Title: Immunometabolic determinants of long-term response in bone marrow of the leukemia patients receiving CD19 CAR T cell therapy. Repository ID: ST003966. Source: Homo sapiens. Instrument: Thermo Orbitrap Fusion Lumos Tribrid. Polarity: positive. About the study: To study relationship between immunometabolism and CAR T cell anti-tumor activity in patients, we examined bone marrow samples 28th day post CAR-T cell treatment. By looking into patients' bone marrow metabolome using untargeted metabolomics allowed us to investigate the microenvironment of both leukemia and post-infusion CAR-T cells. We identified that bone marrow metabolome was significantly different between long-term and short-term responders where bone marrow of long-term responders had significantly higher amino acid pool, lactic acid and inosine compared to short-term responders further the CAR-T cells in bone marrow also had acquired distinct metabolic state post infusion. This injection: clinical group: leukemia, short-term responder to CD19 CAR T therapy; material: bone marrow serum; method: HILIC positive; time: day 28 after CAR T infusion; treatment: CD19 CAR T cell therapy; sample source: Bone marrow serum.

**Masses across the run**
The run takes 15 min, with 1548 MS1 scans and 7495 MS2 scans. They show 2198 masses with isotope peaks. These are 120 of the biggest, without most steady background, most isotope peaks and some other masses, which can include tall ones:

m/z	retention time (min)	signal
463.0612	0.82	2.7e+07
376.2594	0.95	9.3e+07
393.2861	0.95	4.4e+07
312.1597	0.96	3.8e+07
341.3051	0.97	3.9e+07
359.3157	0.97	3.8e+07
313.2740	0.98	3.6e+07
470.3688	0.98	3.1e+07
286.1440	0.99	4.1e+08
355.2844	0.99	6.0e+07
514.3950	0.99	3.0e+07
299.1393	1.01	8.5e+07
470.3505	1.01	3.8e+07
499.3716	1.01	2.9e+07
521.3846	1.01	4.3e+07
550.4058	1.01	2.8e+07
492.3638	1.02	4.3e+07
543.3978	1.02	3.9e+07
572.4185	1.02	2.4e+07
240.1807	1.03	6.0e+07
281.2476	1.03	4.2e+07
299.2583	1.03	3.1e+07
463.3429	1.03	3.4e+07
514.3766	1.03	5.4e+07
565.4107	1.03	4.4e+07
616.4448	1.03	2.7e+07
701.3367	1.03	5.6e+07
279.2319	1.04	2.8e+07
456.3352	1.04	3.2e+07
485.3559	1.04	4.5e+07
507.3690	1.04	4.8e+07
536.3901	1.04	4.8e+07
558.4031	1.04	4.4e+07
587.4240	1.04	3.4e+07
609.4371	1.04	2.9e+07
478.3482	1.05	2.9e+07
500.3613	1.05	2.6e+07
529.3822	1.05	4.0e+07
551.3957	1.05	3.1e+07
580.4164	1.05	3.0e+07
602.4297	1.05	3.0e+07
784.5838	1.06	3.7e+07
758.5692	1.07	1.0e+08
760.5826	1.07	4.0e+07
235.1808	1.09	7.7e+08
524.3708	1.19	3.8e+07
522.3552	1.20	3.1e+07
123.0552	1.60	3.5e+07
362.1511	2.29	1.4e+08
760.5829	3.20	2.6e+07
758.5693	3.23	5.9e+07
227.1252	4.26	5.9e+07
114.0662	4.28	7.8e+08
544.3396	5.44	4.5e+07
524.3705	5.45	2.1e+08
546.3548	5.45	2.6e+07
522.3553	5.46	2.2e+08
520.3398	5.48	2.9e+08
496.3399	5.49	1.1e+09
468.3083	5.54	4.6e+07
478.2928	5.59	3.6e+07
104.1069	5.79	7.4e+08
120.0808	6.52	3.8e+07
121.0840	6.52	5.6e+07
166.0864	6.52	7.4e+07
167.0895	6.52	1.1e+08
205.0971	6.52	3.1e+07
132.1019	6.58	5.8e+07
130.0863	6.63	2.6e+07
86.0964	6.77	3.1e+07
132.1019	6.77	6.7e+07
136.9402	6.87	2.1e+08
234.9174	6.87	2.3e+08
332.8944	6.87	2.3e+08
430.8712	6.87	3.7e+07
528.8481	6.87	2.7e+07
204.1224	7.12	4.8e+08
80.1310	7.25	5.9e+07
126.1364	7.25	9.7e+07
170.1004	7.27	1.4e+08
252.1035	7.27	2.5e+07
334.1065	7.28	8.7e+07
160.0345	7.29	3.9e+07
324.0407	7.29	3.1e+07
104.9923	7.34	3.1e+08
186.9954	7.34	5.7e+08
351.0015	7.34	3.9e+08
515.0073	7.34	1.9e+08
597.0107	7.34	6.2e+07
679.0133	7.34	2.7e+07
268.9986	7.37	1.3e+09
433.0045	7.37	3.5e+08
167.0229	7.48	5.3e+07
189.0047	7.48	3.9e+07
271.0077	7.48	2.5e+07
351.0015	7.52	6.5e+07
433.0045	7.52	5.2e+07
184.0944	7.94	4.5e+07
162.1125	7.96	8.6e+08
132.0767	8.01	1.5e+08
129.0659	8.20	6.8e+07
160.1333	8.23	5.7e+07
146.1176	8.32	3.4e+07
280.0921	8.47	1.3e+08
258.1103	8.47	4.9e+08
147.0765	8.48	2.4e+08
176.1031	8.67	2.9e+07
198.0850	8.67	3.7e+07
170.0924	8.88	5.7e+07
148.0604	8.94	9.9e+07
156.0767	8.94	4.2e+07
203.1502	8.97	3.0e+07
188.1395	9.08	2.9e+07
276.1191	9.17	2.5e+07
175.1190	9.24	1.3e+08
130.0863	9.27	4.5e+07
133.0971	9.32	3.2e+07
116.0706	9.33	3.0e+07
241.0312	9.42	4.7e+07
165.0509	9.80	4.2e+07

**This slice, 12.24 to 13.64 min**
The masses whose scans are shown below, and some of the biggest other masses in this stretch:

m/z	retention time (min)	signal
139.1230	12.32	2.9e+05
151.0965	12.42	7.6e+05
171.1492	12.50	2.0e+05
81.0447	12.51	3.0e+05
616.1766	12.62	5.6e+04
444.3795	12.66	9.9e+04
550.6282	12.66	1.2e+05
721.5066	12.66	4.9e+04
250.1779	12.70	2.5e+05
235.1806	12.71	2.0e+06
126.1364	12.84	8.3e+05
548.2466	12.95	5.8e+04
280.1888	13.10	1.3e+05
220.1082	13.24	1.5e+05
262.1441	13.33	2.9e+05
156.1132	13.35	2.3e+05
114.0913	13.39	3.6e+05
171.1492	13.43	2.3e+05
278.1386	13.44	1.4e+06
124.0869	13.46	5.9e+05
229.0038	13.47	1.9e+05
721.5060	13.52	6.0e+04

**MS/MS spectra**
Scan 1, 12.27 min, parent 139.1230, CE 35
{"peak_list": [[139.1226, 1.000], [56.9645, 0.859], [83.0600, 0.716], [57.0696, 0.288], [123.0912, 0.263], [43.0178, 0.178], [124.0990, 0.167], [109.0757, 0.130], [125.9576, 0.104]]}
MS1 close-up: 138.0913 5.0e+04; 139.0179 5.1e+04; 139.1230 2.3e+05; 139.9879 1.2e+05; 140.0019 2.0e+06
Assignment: Ion formula C8H15N2+; adduct and structure open. (p = 1.00).
Peak assignments: 139.1226 C8H15N2+ (precursor); 123.0912 C7H11N2+ (CH4 lost); 109.0757 C6H9N2+ (C2H6 lost); 83.0600 C4H7N2+ (C4H8 lost); 57.0696 C4H9+ (C4H6N2 lost)

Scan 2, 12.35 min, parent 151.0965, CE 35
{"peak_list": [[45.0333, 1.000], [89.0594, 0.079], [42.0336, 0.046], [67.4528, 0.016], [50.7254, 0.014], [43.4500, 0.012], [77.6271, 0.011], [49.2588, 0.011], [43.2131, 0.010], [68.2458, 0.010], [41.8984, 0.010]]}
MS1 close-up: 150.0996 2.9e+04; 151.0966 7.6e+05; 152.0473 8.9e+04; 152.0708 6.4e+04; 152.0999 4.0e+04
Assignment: Likely Triethylene glycol, OCCOCCOCCO (C6H14O4, [M+H]+). (p = 0.77). Likely class: Organooxygen compounds.
Candidates for C6H14O4 [M+H]+, with the chance of each: Triethylene glycol, OCCOCCOCCO (0.77); something else (0.23)
Peak assignments: 89.0594 C4H9O2+ (C2H6O2 lost); 45.0333 C2H5O+ (C4H10O3 lost)

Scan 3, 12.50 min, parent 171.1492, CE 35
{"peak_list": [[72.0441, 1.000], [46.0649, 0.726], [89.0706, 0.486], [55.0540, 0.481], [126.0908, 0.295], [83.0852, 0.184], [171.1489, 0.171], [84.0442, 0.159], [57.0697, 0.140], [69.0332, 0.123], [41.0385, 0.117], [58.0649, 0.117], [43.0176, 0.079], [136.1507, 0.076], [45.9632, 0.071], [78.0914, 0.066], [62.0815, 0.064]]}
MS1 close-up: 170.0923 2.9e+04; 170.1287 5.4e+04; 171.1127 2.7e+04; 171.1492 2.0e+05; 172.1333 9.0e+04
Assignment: Tentatively 3-Cyclohexyl-1,1-dimethylurea, CN(C)C(=O)NC1CCCCC1 (C9H18N2O, [M+H]+). (p = 0.68). Likely class: Organic carbonic acids and derivatives.
Candidates for C9H18N2O [M+H]+, with the chance of each: 3-Cyclohexyl-1,1-dimethylurea, CN(C)C(=O)NC1CCCCC1 (0.68); something else (0.32)
Peak assignments: 171.1489 C9H19N2O+ (precursor); 126.0908 C7H12NO+ (C2H7N lost); 89.0706 C3H9N2O+ (C6H10 lost); 84.0442 C4H6NO+ (C5H13N lost); 83.0852 C6H11+ (C3H8N2O lost); 72.0441 C3H6NO+ (C6H13N lost); 69.0332 C4H5O+ (C5H14N2 lost); 58.0649 C3H8N+ (C6H11NO lost); 57.0697 C4H9+ (C5H10N2O lost); 55.0540 C4H7+ (C5H12N2O lost); 46.0649 C2H8N+ (C7H11NO lost); 43.0176 C2H3O+ (C7H16N2 lost); 41.0385 C3H5+ (C6H14N2O lost)

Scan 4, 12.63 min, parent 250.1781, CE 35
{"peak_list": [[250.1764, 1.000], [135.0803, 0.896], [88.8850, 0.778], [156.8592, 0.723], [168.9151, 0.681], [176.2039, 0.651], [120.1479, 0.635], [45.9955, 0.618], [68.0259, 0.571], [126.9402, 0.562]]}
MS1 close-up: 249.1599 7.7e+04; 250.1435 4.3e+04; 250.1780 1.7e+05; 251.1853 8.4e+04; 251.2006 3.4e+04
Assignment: Ion formula C13H25NNaO2+; adduct and structure open. This ion alone may not settle the call. Some main peaks are unassigned, so the spectrum may be mixed.

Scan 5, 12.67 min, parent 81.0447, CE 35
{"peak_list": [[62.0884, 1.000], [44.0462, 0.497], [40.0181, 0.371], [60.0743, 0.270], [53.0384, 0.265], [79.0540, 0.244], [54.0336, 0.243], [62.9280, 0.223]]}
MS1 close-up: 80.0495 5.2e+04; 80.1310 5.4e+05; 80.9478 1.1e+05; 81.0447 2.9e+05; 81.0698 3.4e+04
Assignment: Ion formula C4H5N2+; adduct and structure open. A better scan would help confirm this. Some main peaks are unassigned, so the spectrum may be mixed.

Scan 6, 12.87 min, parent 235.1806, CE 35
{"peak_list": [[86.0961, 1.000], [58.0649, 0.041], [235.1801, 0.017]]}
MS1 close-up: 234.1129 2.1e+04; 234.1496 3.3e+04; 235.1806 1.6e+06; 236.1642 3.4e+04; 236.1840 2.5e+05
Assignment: Ion C14H23N2O+, likely [M+H]+ of C14H22N2O; structure open. (p = 0.99).
Peak assignments: 235.1801 C14H23N2O+ (precursor); 86.0961 C5H12N+ (C9H11NO lost); 58.0649 C3H8N+ (C11H15NO lost)

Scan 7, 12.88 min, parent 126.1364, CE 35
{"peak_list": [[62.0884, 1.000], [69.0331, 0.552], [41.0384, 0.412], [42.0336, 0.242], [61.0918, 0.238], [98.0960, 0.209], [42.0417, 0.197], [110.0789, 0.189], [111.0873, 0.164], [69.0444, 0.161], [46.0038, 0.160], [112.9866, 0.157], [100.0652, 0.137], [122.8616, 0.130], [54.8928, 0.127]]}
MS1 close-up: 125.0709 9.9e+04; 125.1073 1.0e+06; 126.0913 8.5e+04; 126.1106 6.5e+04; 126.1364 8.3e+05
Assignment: No confident match or formula.

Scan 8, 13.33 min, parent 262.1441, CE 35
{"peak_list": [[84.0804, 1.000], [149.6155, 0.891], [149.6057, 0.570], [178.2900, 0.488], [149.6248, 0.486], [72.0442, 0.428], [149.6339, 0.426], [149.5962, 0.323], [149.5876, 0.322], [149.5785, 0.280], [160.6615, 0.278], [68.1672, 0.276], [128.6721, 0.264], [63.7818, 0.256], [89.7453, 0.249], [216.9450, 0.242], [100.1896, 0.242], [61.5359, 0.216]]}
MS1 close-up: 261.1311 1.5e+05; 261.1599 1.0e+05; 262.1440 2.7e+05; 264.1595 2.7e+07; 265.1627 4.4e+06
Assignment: Ion formula probably C15H20NO3+. Some main peaks are unassigned, so the spectrum may be mixed.

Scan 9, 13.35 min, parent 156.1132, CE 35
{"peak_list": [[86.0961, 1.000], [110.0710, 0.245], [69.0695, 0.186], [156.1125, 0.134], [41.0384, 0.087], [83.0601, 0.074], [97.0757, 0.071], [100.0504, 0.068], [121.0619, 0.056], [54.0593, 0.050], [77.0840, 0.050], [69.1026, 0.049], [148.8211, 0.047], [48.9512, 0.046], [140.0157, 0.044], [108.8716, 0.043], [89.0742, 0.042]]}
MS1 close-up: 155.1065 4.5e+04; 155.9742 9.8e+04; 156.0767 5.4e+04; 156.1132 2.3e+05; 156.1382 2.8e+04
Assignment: Ion C7H14N3O+, likely [M+H]+ of C7H13N3O; structure open. (p = 0.89).
Candidates for C7H13N3O [M+H]+, with the chance of each: 2-amino-4-butan-2-yl-1,4-dihydroimidazol-5-one, CCC(C)C1N=C(N)NC1=O (0.11); something else (0.89)
Peak assignments: 156.1125 C7H14N3O+ (precursor); 110.0710 C5H8N3+ (C2H6O lost); 100.0504 C3H6N3O+ (C4H8 lost); 97.0757 C5H9N2+ (C2H5NO lost); 86.0961 C5H12N+ (C2H2N2O lost); 83.0601 C4H7N2+ (C3H7NO lost); 69.0695 C5H9+ (C2H5N3O lost); 41.0384 C3H5+ (C4H9N3O lost)

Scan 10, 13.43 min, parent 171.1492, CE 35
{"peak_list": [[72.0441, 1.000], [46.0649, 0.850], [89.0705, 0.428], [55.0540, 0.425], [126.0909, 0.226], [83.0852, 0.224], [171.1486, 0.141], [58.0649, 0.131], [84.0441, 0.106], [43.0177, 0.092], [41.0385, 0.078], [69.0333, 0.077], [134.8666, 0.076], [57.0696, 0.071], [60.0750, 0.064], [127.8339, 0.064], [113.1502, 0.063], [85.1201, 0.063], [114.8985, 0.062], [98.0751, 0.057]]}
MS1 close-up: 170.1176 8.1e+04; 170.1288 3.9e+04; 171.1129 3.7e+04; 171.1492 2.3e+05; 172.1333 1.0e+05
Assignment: Tentatively 3-Cyclohexyl-1,1-dimethylurea, CN(C)C(=O)NC1CCCCC1 (C9H18N2O, [M+H]+). (p = 0.68). Likely class: Organic carbonic acids and derivatives.
Candidates for C9H18N2O [M+H]+, with the chance of each: 3-Cyclohexyl-1,1-dimethylurea, CN(C)C(=O)NC1CCCCC1 (0.68); something else (0.32)
Peak assignments: 171.1486 C9H19N2O+ (precursor); 126.0909 C7H12NO+ (C2H7N lost); 89.0705 C3H9N2O+ (C6H10 lost); 84.0441 C4H6NO+ (C5H13N lost); 83.0852 C6H11+ (C3H8N2O lost); 72.0441 C3H6NO+ (C6H13N lost); 69.0333 C4H5O+ (C5H14N2 lost); 58.0649 C3H8N+ (C6H11NO lost); 57.0696 C4H9+ (C5H10N2O lost); 55.0540 C4H7+ (C5H12N2O lost); 46.0649 C2H8N+ (C7H11NO lost); 43.0177 C2H3O+ (C7H16N2 lost); 41.0385 C3H5+ (C6H14N2O lost)

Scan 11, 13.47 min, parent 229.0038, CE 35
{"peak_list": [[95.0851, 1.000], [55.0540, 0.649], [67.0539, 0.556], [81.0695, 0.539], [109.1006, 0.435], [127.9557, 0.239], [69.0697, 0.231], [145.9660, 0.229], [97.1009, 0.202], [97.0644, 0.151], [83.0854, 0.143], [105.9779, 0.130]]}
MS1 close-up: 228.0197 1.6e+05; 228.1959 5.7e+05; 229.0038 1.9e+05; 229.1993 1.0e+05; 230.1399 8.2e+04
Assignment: Unassigned.

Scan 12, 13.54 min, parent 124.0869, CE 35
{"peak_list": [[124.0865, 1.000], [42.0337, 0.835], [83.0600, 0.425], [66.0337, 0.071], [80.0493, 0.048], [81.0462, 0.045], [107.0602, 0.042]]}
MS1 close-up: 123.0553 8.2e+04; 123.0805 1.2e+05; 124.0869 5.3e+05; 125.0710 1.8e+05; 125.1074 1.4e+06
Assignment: Ion formula C6H10N3+; adduct and structure open. (p = 0.98).
Peak assignments: 124.0865 C6H10N3+ (precursor); 107.0602 C6H7N2+ (NH3 lost); 83.0600 C4H7N2+ (C2H3N lost); 80.0493 C5H6N+ (CH4N2 lost); 66.0337 C4H4N+ (C2H6N2 lost); 42.0337 C2H4N+ (C4H6N2 lost)

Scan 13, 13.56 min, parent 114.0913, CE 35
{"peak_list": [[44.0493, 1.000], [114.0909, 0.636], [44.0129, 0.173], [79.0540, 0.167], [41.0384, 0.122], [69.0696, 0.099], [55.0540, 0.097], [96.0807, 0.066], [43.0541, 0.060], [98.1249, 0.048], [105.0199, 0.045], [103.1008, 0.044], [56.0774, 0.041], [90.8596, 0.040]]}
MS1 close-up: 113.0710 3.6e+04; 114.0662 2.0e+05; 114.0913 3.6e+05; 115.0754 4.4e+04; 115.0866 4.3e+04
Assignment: Ion formula C6H12NO+; adduct and structure open. (p = 1.00). Likely class: Lactams.
Peak assignments: 114.0909 C6H12NO+ (precursor); 96.0807 C6H10N+ (H2O lost); 79.0540 C6H7+ (H2O + NH3 lost); 69.0696 C5H9+ (CH3NO lost); 55.0540 C4H7+ (C2H5NO lost); 44.0493 C2H6N+ (C4H6O lost); 44.0129 CH2NO+ (C5H10 lost); 43.0541 C3H7+ (C3H5NO lost); 41.0384 C3H5+ (C3H7NO lost)

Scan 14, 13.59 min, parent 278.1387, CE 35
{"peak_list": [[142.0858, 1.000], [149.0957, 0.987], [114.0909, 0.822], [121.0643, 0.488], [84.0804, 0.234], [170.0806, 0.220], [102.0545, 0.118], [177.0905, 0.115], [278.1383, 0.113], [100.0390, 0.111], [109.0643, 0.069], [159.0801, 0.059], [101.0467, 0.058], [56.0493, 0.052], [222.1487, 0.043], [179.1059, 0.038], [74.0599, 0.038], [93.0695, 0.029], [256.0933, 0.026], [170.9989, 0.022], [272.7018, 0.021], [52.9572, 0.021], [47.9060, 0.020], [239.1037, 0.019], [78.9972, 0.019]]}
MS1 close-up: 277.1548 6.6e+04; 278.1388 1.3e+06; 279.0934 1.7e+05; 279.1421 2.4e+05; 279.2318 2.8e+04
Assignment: Ion C15H20NO4+, likely [M+H]+ of C15H19NO4; structure open. (p = 0.97). Likely class: Carboxylic acids and derivatives.
Peak assignments: 278.1383 C15H20NO4+ (precursor); 222.1487 C13H20NO2+ (C2O2 lost); 177.0905 C11H13O2+ (C4H7NO2 lost); 170.0806 C8H12NO3+ (C7H8O lost); 159.0801 C11H11O+ (C4H9NO3 lost); 149.0957 C10H13O+ (C5H7NO3 lost); 142.0858 C7H12NO2+ (C8H8O2 lost); 121.0643 C8H9O+ (C7H11NO3 lost); 114.0909 C6H12NO+ (C9H8O3 lost); 109.0643 C7H9O+ (C8H11NO3 lost); 102.0545 C4H8NO2+ (C11H12O2 lost); 100.0390 C4H6NO2+ (C11H14O2 lost); 84.0804 C5H10N+ (C10H10O4 lost); 56.0493 C3H6N+

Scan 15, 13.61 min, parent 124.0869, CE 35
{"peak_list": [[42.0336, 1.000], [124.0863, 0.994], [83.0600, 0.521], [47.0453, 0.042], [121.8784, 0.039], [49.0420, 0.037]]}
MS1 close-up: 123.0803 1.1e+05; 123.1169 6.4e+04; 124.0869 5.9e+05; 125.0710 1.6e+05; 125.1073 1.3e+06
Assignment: Ion formula C6H10N3+; adduct and structure open. (p = 1.00). Likely class: Organonitrogen compounds.
Peak assignments: 124.0863 C6H10N3+ (precursor); 83.0600 C4H7N2+ (C2H3N lost); 42.0336 C2H4N+ (C4H6N2 lost)

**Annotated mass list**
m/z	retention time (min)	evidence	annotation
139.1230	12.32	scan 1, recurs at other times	C8H15N2+ (perhaps background, or a peak's tail)
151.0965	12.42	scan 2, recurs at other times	likely Triethylene glycol, C6H14O4 [M+H]+, usually a lab contaminant (perhaps background, or a peak's tail)
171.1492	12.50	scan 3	tentatively 3-Cyclohexyl-1,1-dimethylurea, C9H18N2O [M+H]+
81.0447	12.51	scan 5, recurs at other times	probably C4H5N2+ (the spectrum may be mixed) (perhaps background, or a peak's tail)
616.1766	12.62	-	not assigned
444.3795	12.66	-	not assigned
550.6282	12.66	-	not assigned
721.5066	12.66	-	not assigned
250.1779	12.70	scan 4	probably C13H25NNaO2+ (the spectrum may be mixed)
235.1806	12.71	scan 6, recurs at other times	probably C14H22N2O [M+H]+ (perhaps background, or a peak's tail)
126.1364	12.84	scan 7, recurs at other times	not assigned (perhaps background, or a peak's tail)
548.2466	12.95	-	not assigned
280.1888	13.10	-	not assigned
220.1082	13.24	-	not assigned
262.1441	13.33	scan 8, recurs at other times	tentatively C15H20NO3+ (the spectrum may be mixed) (perhaps background, or a peak's tail)
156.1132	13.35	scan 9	probably C7H13N3O [M+H]+
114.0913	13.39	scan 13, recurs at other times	C6H12NO+ (perhaps background, or a peak's tail)
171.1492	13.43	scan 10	tentatively 3-Cyclohexyl-1,1-dimethylurea, C9H18N2O [M+H]+
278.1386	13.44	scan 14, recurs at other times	probably C15H19NO4 [M+H]+ (perhaps background, or a peak's tail)
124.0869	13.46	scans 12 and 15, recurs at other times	C6H10N3+ (perhaps background, or a peak's tail)
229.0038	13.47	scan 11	not assigned
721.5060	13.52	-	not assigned